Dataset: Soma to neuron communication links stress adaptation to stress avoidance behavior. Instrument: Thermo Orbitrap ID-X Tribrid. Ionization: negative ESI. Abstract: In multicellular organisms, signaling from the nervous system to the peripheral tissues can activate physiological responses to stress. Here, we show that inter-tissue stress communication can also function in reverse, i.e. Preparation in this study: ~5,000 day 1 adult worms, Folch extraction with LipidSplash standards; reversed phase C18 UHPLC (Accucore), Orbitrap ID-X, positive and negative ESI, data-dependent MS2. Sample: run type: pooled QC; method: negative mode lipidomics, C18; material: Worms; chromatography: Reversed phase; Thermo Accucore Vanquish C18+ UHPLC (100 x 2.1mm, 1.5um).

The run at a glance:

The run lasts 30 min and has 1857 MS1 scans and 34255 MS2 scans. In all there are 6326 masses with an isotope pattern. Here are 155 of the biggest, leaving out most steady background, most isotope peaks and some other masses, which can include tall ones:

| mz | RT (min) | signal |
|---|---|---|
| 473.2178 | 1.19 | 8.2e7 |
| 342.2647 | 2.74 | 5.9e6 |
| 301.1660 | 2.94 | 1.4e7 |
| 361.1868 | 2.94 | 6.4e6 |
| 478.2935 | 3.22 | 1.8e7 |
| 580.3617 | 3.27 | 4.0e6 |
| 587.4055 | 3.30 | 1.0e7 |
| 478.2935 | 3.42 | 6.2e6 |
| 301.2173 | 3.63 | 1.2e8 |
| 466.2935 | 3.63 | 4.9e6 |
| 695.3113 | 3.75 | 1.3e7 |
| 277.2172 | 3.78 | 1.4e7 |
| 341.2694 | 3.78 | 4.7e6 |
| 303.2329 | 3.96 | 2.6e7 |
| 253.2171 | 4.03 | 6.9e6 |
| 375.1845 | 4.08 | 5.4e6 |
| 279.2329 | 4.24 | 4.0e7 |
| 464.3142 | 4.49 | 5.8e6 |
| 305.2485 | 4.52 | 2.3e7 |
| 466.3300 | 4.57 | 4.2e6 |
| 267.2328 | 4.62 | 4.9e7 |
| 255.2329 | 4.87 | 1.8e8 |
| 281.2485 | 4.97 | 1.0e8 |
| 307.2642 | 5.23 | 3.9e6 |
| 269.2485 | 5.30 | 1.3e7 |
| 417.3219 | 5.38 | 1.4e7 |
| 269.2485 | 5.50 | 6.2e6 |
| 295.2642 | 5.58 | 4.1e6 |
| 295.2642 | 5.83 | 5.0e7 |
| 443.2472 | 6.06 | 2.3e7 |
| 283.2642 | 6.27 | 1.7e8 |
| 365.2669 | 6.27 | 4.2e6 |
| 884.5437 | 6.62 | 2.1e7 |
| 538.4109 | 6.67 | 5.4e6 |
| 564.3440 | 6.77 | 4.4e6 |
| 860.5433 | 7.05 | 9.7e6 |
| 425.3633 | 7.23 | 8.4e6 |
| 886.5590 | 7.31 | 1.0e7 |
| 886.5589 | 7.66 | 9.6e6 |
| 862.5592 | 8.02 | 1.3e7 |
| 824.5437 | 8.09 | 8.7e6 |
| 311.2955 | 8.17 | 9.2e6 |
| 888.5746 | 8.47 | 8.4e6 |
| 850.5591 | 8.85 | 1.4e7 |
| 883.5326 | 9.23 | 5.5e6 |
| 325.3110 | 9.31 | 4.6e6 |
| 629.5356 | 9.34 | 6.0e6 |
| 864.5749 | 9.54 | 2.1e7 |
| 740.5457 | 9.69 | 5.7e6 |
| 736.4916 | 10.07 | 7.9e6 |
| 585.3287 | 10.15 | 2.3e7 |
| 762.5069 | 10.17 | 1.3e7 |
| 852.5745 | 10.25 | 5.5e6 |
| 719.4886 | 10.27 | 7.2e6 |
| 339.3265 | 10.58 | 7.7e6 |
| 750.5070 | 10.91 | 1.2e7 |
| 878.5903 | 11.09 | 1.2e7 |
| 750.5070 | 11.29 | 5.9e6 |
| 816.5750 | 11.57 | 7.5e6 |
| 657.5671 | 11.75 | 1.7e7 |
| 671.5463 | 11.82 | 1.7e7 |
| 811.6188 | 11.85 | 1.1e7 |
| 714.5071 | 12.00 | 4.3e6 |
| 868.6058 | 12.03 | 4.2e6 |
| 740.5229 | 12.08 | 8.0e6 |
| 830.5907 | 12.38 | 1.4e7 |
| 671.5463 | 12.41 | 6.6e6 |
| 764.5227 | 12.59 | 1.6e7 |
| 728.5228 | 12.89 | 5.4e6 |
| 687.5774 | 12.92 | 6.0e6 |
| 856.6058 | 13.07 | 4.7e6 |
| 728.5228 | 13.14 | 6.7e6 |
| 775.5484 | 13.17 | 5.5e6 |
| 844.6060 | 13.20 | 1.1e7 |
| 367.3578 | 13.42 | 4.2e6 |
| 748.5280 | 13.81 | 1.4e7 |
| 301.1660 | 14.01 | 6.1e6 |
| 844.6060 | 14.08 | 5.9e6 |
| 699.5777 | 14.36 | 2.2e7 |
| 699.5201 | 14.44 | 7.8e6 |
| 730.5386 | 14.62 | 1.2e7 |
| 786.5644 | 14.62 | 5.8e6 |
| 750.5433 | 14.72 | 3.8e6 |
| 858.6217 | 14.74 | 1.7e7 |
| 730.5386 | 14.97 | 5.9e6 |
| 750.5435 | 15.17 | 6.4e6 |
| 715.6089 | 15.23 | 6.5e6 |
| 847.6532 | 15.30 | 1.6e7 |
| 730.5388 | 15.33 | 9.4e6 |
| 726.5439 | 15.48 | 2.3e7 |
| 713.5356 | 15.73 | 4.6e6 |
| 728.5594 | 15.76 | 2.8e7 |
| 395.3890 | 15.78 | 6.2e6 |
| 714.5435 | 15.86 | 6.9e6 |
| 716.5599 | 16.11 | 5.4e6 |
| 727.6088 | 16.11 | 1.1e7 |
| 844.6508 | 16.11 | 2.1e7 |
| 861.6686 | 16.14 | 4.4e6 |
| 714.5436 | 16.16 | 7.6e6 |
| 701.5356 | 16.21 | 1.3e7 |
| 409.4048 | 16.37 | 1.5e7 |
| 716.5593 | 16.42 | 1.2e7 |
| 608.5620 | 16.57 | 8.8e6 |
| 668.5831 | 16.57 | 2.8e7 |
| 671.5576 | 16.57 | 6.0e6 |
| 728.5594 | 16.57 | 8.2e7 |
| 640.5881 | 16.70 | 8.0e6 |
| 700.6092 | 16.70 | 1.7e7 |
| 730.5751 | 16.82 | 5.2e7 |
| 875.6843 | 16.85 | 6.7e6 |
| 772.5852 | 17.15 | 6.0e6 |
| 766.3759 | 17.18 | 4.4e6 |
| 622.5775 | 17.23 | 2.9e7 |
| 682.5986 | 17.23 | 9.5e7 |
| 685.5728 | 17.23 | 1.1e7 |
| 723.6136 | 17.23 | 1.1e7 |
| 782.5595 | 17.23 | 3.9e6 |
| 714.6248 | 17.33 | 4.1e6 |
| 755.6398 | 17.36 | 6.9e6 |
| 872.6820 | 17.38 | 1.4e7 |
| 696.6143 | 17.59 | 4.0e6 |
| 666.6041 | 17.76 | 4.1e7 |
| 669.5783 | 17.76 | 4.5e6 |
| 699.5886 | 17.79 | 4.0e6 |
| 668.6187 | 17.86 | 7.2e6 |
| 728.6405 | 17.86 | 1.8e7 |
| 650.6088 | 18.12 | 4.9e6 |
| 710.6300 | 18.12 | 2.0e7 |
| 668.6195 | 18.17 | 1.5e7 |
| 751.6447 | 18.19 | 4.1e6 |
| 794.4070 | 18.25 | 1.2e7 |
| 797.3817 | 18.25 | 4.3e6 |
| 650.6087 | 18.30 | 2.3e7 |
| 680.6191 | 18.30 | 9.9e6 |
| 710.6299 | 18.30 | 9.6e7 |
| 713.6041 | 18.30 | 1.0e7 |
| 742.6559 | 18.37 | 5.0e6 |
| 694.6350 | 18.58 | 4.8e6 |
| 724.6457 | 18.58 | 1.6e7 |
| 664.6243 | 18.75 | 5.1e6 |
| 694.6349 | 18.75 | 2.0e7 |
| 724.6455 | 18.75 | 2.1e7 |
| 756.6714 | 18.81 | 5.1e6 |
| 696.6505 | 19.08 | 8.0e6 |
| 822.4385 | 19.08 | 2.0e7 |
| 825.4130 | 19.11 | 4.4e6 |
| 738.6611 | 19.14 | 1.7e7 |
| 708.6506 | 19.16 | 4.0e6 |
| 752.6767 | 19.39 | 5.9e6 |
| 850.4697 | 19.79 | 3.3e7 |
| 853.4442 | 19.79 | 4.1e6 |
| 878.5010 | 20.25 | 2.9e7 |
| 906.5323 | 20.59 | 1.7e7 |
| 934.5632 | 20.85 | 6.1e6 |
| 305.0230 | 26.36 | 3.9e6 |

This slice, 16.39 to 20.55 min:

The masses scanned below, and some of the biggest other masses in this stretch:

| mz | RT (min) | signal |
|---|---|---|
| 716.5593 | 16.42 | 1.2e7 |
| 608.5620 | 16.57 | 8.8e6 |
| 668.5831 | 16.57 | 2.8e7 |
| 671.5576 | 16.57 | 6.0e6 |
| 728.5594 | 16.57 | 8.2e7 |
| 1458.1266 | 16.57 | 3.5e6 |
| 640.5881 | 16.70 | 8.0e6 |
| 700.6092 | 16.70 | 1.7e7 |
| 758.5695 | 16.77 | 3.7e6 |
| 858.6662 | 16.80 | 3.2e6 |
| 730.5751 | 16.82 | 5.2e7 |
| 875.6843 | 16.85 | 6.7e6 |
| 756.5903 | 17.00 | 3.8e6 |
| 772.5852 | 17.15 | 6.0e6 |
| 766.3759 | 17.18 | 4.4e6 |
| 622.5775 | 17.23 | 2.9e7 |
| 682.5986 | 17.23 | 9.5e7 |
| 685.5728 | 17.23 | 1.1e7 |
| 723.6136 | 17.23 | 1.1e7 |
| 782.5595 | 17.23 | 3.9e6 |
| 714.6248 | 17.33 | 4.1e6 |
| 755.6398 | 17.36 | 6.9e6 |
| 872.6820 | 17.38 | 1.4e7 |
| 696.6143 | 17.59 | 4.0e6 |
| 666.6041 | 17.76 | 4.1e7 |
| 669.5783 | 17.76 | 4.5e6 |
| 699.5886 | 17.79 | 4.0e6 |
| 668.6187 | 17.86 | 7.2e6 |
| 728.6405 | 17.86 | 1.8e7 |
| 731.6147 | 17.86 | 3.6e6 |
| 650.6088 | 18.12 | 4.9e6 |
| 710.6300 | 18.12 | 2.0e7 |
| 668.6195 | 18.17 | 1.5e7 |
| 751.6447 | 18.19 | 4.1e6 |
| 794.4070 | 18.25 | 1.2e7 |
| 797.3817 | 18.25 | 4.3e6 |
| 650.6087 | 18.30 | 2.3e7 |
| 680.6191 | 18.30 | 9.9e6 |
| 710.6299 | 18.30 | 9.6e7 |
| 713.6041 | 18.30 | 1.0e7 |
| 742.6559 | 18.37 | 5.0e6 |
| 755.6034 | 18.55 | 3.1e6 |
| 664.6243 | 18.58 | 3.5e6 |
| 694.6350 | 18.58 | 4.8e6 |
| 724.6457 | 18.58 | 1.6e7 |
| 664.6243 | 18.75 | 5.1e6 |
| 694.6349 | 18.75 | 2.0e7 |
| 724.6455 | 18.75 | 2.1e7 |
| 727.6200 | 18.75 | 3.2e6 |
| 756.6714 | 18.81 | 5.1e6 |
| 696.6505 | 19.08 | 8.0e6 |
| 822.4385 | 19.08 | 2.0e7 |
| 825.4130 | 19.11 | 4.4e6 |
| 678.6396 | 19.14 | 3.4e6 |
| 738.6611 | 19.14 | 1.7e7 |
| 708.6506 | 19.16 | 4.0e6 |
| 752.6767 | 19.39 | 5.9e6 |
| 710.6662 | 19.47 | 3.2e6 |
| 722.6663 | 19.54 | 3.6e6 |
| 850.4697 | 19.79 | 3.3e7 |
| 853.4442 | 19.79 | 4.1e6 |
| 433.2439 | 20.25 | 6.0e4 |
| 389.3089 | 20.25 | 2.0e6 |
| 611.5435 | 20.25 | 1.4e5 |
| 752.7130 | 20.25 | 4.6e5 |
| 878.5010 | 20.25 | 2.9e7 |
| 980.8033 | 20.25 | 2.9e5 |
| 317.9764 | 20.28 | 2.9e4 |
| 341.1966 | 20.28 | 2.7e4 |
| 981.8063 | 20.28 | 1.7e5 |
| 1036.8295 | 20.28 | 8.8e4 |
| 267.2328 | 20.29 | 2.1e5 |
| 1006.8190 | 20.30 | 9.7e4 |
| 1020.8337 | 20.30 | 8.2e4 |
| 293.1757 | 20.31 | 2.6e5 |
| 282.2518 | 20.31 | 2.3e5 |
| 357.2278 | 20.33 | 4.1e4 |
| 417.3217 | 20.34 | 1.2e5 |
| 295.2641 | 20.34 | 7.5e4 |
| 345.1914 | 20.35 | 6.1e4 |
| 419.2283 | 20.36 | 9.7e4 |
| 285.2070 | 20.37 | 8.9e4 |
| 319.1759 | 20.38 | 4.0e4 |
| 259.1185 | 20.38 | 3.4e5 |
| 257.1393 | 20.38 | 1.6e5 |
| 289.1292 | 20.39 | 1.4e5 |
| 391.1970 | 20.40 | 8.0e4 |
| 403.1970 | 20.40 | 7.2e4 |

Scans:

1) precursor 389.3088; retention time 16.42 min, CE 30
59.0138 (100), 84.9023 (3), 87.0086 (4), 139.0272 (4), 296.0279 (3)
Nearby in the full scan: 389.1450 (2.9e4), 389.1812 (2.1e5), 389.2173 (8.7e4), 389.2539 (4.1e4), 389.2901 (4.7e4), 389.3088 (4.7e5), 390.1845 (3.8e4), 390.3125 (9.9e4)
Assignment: Ranked ion formulas (unconfirmed): C22H45O3S- 0.55. The first would be C22H46O3S as [M-H]-. If C22H45O3S-: fragment formulas: 87.0086 C3H3O3-, 59.0138 C2H3O2-.

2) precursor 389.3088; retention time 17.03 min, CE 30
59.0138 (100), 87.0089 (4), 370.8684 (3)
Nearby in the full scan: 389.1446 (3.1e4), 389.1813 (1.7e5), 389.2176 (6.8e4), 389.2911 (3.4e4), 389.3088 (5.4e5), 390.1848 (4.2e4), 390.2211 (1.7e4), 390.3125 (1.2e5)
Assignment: Ranked ion formulas (unconfirmed): C22H45O3S- 0.56. The first would be C22H46O3S as [M-H]-.

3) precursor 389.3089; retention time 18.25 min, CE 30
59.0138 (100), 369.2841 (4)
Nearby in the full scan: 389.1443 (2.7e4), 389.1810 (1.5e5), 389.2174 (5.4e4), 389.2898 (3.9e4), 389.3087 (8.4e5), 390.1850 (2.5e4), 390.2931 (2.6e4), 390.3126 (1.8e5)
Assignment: Best ion formula, uncertain: C22H45O3S-. A better scan would help confirm this. Confidence 0.71.

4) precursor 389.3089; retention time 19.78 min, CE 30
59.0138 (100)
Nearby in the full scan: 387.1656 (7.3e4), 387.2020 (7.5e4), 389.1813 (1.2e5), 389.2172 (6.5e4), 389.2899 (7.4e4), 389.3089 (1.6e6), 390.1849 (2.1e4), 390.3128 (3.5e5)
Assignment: Ranked ion formulas (unconfirmed): C22H45O3S- 0.44.

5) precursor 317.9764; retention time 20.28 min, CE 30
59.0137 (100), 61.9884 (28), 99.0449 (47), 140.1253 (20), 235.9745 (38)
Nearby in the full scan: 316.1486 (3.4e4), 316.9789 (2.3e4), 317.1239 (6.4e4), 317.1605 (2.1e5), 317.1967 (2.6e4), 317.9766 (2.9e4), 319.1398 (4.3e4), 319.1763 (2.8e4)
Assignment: Probably not a sample metabolite as such: salt cluster ion, C6H11NO8PNaK-. A better scan would help confirm this. Confidence 0.93.

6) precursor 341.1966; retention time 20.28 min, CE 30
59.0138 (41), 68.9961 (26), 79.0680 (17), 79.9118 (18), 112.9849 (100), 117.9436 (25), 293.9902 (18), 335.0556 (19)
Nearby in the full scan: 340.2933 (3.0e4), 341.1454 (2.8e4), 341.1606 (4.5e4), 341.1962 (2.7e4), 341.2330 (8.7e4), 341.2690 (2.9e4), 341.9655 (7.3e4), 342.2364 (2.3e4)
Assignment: Best ion formula, uncertain: C18H29O6-. A better scan would help confirm this. Some main peaks are unassigned, so the spectrum may be mixed. The spectrum may be mixed.

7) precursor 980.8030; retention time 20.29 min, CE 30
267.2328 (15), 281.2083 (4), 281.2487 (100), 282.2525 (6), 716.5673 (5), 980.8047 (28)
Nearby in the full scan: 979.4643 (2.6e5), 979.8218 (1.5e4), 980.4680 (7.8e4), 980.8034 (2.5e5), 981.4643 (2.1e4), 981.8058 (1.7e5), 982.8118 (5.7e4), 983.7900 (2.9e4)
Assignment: Fragment formulas: 281.2487 C18H33O2-, 267.2328 C17H31O2-. Likely formula C58H112NO8P ([M-H]-, ion C58H111NO8P-). Confidence 0.80. Class: Glycerophospholipids.
Structure candidates for C58H112NO8P [M-H]-, most likely first:
  CCCCCCCCC=CCCCCCCCC(=O)OC(COC=CCCCCCCCCCCCCC(C)C)COP(=O)(O)OCCNC(=O)CCCCCCCCCCCCCCCCC, p=0.16
  not listed, p=0.84

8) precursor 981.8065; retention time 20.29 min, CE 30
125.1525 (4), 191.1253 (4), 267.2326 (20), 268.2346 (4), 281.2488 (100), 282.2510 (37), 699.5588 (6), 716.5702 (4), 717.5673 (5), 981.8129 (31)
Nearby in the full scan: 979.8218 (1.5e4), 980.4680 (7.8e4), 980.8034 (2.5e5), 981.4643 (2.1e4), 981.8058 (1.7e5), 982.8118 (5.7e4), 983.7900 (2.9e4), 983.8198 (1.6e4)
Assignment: Likely formula C58H112NO8P ([M-H]-, ion C58H111NO8P-). Confidence 0.75. Class: Glycerophospholipids. The selected precursor is its M+1 isotope peak.

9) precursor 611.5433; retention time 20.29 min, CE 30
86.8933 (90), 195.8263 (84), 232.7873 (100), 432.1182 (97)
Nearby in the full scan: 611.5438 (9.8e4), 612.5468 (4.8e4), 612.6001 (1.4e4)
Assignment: Likely inorganic or metal-containing ion. Confidence 0.65.

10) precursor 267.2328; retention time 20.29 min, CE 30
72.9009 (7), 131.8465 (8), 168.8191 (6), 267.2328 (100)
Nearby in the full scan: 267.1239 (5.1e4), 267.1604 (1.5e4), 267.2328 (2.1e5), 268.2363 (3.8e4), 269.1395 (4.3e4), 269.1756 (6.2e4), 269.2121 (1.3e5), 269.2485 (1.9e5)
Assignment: Best ion formula, uncertain: C17H31O2-. Possibly formed in the source.

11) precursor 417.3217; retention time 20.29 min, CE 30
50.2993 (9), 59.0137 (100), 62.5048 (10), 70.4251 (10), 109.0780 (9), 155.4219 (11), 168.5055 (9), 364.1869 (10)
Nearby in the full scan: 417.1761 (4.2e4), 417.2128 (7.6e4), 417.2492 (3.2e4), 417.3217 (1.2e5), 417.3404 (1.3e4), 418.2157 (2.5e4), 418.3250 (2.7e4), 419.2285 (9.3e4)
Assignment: Ion formula C23H45O6-; adduct and structure open. Confidence 0.98. The spectrum may be mixed.

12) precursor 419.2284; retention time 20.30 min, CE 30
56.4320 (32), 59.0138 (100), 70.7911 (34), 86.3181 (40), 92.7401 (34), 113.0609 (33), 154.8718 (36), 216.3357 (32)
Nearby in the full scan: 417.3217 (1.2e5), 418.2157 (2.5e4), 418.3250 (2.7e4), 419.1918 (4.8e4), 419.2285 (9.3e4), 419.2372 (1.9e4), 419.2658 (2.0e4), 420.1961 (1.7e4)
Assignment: Best ion formula, uncertain: C20H35O9-. A better scan would help confirm this. Some main peaks are unassigned, so the spectrum may be mixed.

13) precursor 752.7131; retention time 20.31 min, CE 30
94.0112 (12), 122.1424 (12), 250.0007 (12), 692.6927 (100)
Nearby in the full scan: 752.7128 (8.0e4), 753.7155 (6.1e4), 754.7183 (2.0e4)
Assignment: Losses from the precursor: C2H4O2 to 692.6927. Probably Cer 45:0;O2, C45H91NO3, as [M+CH3COO]-. Confidence 0.72.

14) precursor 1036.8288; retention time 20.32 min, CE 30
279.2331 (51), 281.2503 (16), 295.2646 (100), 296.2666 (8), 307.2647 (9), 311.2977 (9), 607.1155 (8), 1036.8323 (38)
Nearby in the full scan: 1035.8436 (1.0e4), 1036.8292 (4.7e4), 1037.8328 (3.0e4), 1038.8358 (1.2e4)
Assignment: Fragments: 307.2647 C20H35O2-, 295.2646 C19H35O2-, 279.2331 C18H31O2-. [M-H]- of C61H116NO9P; a weak lead is CCCCCC=CCC=CCCCCCCCC(=O)OC(COC(=O)CCCCCCCCCCCCCCCCCCC)COP(=O)(O)OCCNC(=O)CCCCCCCCCCCCCCCCC or something close to it. Confidence 0.53. Class: Glycerophospholipids.
Structure candidates for C61H116NO9P [M-H]-, most likely first:
  CCCCCC=CCC=CCCCCCCCC(=O)OC(COC(=O)CCCCCCCCCCCCCCCCCCC)COP(=O)(O)OCCNC(=O)CCCCCCCCCCCCCCCCC, p=0.25
  CCCCCC=CCC=CCCCCCCCC(=O)OCC(COP(=O)(O)OCCNC(=O)CCCCCCCCCCCCCCCCC)OC(=O)CCCCCCCCCCCCCCCCCCC, p=0.08
  not listed, p=0.67

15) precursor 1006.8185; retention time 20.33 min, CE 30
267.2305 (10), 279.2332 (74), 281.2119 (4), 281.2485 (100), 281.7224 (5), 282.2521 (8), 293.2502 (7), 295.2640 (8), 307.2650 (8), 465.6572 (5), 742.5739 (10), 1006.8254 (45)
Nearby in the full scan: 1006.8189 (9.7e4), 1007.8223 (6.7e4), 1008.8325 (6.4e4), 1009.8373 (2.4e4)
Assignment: Assigned ions: 742.5739 C42H81NO7P-, 307.2650 C20H35O2-, 281.2485 C18H33O2-, 279.2332 C18H31O2-. Best ion formula, uncertain: C60H113NO8P-. Confidence 0.64.

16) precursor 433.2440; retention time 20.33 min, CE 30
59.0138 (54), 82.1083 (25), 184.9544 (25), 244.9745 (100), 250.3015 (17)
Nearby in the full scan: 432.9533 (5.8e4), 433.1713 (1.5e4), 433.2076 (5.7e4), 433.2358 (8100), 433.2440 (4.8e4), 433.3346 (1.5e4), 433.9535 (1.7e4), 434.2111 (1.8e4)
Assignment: Best ion formula, uncertain: C21H37O9-. This ion alone may not settle the call. Some main peaks are unassigned, so the spectrum may be mixed. The spectrum may be mixed.

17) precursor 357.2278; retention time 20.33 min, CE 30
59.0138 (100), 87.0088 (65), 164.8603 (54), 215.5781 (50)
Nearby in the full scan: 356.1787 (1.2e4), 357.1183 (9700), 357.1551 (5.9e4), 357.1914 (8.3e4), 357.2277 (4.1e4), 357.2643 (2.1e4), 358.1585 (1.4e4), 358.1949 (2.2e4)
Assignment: Fragments: 87.0088 C3H3O3-, 59.0138 C2H3O2-. Best ion formula, uncertain: C19H33O6-. Confidence 0.87. The spectrum may be mixed.

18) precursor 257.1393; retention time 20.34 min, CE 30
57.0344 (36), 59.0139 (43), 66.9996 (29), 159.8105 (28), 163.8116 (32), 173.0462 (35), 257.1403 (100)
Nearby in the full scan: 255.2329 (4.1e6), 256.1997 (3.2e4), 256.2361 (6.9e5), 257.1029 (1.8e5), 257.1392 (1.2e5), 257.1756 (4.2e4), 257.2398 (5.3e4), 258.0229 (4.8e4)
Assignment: Best ion formula, uncertain: C13H21O5-. Confidence 0.82. The spectrum may be mixed.

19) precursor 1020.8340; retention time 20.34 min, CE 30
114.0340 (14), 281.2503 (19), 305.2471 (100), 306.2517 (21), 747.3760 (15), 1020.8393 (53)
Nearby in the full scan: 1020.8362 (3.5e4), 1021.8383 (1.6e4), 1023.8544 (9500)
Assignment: Best ion formula, uncertain: C61H115NO8P-. A better scan would help confirm this.

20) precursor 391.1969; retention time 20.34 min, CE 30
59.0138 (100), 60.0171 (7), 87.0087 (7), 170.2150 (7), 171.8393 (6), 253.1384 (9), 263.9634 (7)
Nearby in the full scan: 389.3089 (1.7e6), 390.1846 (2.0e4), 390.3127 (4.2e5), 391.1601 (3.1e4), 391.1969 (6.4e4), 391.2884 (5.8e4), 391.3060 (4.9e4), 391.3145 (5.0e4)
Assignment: Ion formula C18H31O9-; adduct and structure open. A better scan would help confirm this. Confidence 0.92. The spectrum may be mixed.

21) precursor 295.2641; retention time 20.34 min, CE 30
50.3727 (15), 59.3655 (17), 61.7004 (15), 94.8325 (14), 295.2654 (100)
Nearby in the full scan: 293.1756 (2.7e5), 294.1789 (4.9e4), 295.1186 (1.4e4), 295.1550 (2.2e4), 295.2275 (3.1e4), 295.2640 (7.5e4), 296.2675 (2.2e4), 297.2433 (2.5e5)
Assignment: Best ion formula, uncertain: C19H35O2-. A better scan would help confirm this. The spectrum may be mixed.

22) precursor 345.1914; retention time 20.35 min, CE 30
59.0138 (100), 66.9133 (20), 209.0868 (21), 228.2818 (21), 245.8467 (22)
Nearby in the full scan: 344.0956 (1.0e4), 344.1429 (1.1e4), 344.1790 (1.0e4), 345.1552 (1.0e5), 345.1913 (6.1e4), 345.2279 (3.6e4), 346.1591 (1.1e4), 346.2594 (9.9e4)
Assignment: Best ion formula, uncertain: C17H29O7-. Confidence 0.61. The spectrum may be mixed.

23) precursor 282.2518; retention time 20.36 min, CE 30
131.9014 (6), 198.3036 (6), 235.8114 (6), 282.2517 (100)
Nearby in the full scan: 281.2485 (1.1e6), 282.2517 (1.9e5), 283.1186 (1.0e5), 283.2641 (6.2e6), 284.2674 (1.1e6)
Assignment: Best ion formula, uncertain: C18H33O2-. The selected precursor is its M+1 isotope peak.

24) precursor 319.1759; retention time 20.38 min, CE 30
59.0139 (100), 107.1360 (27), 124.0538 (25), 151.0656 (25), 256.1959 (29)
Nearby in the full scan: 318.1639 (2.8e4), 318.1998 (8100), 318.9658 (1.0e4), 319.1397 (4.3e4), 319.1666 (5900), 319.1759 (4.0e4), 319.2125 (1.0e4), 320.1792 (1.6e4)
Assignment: Not annotated. The spectrum may be mixed.

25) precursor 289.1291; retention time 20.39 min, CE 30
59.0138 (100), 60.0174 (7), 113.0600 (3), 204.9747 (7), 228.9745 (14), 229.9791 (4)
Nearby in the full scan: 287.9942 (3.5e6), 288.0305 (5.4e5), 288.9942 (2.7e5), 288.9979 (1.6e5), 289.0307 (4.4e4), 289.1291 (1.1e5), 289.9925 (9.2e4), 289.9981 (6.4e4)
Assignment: Ion formula C13H21O7-; adduct and structure open. This ion alone may not settle the call. Confidence 0.91.

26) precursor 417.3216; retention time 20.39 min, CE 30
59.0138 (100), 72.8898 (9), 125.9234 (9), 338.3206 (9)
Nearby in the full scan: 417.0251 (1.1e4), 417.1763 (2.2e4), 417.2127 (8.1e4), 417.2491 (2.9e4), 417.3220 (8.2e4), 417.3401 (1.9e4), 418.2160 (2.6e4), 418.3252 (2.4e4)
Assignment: Ion formula C23H45O6-; adduct and structure open. Confidence 0.93.

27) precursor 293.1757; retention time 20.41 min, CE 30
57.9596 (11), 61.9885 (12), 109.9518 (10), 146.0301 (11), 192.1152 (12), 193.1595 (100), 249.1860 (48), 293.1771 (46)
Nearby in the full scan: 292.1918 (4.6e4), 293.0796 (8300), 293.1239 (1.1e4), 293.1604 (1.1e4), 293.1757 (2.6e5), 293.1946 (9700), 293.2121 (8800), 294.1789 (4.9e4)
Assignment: Peaks explained: 249.1860 C16H25O2-, 193.1595 C13H21O-. Ion formula C17H25O4-; adduct and structure open. Confidence 0.99.

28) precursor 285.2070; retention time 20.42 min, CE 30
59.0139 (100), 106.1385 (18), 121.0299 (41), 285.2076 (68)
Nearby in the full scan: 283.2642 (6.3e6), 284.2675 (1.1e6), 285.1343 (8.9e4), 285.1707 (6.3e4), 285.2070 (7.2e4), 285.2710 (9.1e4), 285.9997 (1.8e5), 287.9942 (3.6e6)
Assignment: Fragments: 121.0299 C7H5O2-, 59.0139 C2H3O2-. Ion formula C16H29O4-; adduct and structure open. Confidence 0.93.

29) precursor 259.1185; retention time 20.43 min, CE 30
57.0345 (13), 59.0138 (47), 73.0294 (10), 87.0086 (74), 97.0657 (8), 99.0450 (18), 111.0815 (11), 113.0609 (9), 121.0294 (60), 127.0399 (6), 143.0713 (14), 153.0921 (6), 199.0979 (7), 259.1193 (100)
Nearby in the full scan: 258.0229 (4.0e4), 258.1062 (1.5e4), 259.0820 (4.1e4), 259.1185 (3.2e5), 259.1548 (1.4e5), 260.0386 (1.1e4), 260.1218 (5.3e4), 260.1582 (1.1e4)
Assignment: Fragments: 121.0294 C7H5O2-, 87.0086 C3H3O3-, 59.0138 C2H3O2-. Ion formula C12H19O6-; adduct and structure open. Confidence 0.97.

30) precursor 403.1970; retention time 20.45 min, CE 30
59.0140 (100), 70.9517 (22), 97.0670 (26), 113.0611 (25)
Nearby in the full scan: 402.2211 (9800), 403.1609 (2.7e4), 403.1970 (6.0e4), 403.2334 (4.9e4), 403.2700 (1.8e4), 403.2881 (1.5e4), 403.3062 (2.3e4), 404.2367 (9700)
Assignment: Fragments: 113.0611 C6H9O2-, 59.0140 C2H3O2-. Ion formula C19H31O9-; adduct and structure open. Confidence 0.99.

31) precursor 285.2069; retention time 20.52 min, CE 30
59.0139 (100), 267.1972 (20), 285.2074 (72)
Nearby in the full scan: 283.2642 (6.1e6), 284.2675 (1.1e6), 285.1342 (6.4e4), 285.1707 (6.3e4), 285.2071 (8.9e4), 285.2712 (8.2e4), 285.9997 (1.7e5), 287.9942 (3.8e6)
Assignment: Ion formula C16H29O4-; adduct and structure open. Confidence 0.99.

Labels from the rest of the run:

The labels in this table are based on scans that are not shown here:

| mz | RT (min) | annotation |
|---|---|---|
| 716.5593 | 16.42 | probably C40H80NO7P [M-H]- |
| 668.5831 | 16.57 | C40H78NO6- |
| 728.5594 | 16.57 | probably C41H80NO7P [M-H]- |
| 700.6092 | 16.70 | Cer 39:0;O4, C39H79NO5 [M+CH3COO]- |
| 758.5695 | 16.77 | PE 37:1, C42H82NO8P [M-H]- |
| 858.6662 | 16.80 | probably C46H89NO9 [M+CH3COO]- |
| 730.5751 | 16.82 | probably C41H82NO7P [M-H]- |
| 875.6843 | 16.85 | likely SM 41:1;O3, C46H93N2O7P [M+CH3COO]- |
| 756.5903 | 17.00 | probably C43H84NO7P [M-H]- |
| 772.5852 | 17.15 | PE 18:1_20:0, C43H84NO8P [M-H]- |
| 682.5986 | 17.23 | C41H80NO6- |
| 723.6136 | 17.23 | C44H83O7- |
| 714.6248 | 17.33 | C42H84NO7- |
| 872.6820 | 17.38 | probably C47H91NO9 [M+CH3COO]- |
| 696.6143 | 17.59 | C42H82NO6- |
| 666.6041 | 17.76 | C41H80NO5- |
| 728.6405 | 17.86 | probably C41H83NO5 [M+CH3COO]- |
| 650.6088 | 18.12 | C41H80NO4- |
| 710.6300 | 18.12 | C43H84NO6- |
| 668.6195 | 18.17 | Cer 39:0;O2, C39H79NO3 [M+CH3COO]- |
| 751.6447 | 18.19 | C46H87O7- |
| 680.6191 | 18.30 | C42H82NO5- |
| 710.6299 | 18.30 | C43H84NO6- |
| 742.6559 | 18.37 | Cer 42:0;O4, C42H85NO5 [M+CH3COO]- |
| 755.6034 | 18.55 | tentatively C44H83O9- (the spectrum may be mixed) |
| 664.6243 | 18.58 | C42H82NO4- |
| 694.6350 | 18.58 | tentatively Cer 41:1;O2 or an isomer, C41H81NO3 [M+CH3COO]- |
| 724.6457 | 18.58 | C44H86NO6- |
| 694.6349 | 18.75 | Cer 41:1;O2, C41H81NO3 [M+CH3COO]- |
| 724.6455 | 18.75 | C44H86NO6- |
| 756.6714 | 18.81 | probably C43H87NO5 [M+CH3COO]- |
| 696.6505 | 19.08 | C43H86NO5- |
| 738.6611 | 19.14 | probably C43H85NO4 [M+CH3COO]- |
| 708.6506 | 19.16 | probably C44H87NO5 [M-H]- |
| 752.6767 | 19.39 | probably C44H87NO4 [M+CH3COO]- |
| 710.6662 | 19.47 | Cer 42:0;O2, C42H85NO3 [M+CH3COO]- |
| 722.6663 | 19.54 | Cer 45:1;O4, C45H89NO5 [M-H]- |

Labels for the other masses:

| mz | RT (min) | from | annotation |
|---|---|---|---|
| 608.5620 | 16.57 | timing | probably [M-H]- of the molecule that gives 668.5831 (C38H75NO4) |
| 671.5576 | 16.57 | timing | probably [M+NO3]- of the molecule that gives 668.5831 (C38H75NO4) |
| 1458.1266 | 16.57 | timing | probably [2M-H]- of the molecule that gives 728.5594 (C41H80NO7P) |
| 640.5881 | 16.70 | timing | probably [M-H]- of the molecule that gives 700.6092 (Cer 39:0;O4) |
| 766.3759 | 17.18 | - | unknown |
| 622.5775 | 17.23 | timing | probably [M-H]- of the molecule that gives 682.5986 (C39H77NO4) |
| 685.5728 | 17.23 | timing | probably [M+NO3]- of the molecule that gives 682.5986 (C39H77NO4) |
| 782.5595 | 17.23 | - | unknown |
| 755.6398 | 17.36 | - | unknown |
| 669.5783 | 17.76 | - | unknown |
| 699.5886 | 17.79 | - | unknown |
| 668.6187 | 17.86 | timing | probably [M-H]- of the molecule that gives 728.6405 (C41H83NO5) |
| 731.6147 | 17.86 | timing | probably [M+NO3]- of the molecule that gives 728.6405 (C41H83NO5) |
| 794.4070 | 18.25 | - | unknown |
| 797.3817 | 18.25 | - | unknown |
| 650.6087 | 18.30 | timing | probably [M-H]- of the molecule that gives 710.6299 (C41H81NO4) |
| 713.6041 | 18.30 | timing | probably [M+NO3]- of the molecule that gives 710.6299 (C41H81NO4) |
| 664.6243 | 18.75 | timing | probably [M-H]- of the molecule that gives 724.6455 (C42H83NO4) |
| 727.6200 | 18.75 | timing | probably [M+NO3]- of the molecule that gives 724.6455 (C42H83NO4) |
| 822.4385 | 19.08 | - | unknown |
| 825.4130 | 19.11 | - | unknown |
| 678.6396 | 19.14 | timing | probably [M-H]- of the molecule that gives 738.6611 (C43H85NO4) |
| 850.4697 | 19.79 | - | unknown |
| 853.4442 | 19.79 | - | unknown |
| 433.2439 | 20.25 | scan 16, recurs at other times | tentatively C21H37O9- (the spectrum may be mixed) (perhaps background, or a peak's tail) |
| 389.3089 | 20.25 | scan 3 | tentatively C22H45O3S- |
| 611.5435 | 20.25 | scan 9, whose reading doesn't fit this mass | unknown |
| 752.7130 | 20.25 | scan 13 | likely Cer 45:0;O2, C45H91NO3 [M+CH3COO]- |
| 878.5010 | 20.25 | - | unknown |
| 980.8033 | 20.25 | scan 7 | probably C58H112NO8P [M-H]- |
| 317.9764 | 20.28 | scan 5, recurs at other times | probably a salt cluster ion (perhaps background, or a peak's tail) |
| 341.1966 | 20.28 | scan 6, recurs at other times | tentatively C18H29O6- (the spectrum may be mixed) (perhaps background, or a peak's tail) |
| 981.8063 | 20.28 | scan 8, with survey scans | probably an isotope peak of 980.8033 |
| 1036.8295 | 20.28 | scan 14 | tentatively CCCCCC=CCC=CCCCCCCCC(=O)OC(COC(=O)CCCCCCCCCCCCCCCCCCC)COP(=O)(O)OCCNC(=O)CCCCCCCCCCCCCCCCC or an isomer, C61H116NO9P [M-H]- |
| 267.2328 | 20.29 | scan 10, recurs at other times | tentatively C17H31O2- (perhaps background, or a peak's tail) |
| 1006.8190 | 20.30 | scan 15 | tentatively C60H113NO8P- |
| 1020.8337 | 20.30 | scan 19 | tentatively C61H115NO8P- |
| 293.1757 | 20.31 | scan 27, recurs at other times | C17H25O4- (perhaps background, or a peak's tail) |
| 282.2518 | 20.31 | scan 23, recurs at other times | perhaps an isotope peak of C18H33O2- (perhaps background, or a peak's tail) |
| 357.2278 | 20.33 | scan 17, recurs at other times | tentatively C19H33O6- (the spectrum may be mixed) (perhaps background, or a peak's tail) |
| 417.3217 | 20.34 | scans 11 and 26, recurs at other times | C23H45O6- (the spectrum may be mixed) (perhaps background, or a peak's tail) |
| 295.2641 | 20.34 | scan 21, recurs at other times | tentatively C19H35O2- (the spectrum may be mixed) (perhaps background, or a peak's tail) |
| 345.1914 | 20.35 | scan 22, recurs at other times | tentatively C17H29O7- (the spectrum may be mixed) (perhaps background, or a peak's tail) |
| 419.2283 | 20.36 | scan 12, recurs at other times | tentatively C20H35O9- (the spectrum may be mixed) (perhaps background, or a peak's tail) |
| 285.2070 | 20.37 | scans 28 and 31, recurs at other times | C16H29O4- (perhaps background, or a peak's tail) |
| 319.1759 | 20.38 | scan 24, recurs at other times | unknown (perhaps background, or a peak's tail) |
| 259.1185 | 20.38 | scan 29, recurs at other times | C12H19O6- (perhaps background, or a peak's tail) |
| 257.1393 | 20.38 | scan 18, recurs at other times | tentatively C13H21O5- (the spectrum may be mixed) (perhaps background, or a peak's tail) |
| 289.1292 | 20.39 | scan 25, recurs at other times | probably C13H21O7- (perhaps background, or a peak's tail) |
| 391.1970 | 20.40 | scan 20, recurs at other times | probably C18H31O9- (the spectrum may be mixed) (perhaps background, or a peak's tail) |
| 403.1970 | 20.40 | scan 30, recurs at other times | C19H31O9- (perhaps background, or a peak's tail) |

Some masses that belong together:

- At 16.57 min, 2 masses probably come from one molecule, C41H80NO7P: 728.5594 [M-H]- and 1458.1266 [2M-H]-.
- At 16.57 min, 3 masses probably come from one molecule, C38H75NO4: 668.5831 [M+CH3COO]-, 608.5620 [M-H]- and 671.5576 [M+NO3]-.
- At 16.70 min, 2 masses probably come from one molecule, Cer 39:0;O4 (C39H79NO5): 700.6092 [M+CH3COO]- and 640.5881 [M-H]-.
- At 17.23 min, 3 masses probably come from one molecule, C39H77NO4: 682.5986 [M+CH3COO]-, 622.5775 [M-H]- and 685.5728 [M+NO3]-.
- At 17.86 min, 3 masses probably come from one molecule, C41H83NO5: 728.6405 [M+CH3COO]-, 668.6187 [M-H]- and 731.6147 [M+NO3]-.
- At 18.30 min, 3 masses probably come from one molecule, C41H81NO4: 710.6299 [M+CH3COO]-, 650.6087 [M-H]- and 713.6041 [M+NO3]-.
- At 18.75 min, 3 masses probably come from one molecule, C42H83NO4: 724.6455 [M+CH3COO]-, 664.6243 [M-H]- and 727.6200 [M+NO3]-.
- At 19.14 min, 2 masses probably come from one molecule, C43H85NO4: 738.6611 [M+CH3COO]- and 678.6396 [M-H]-.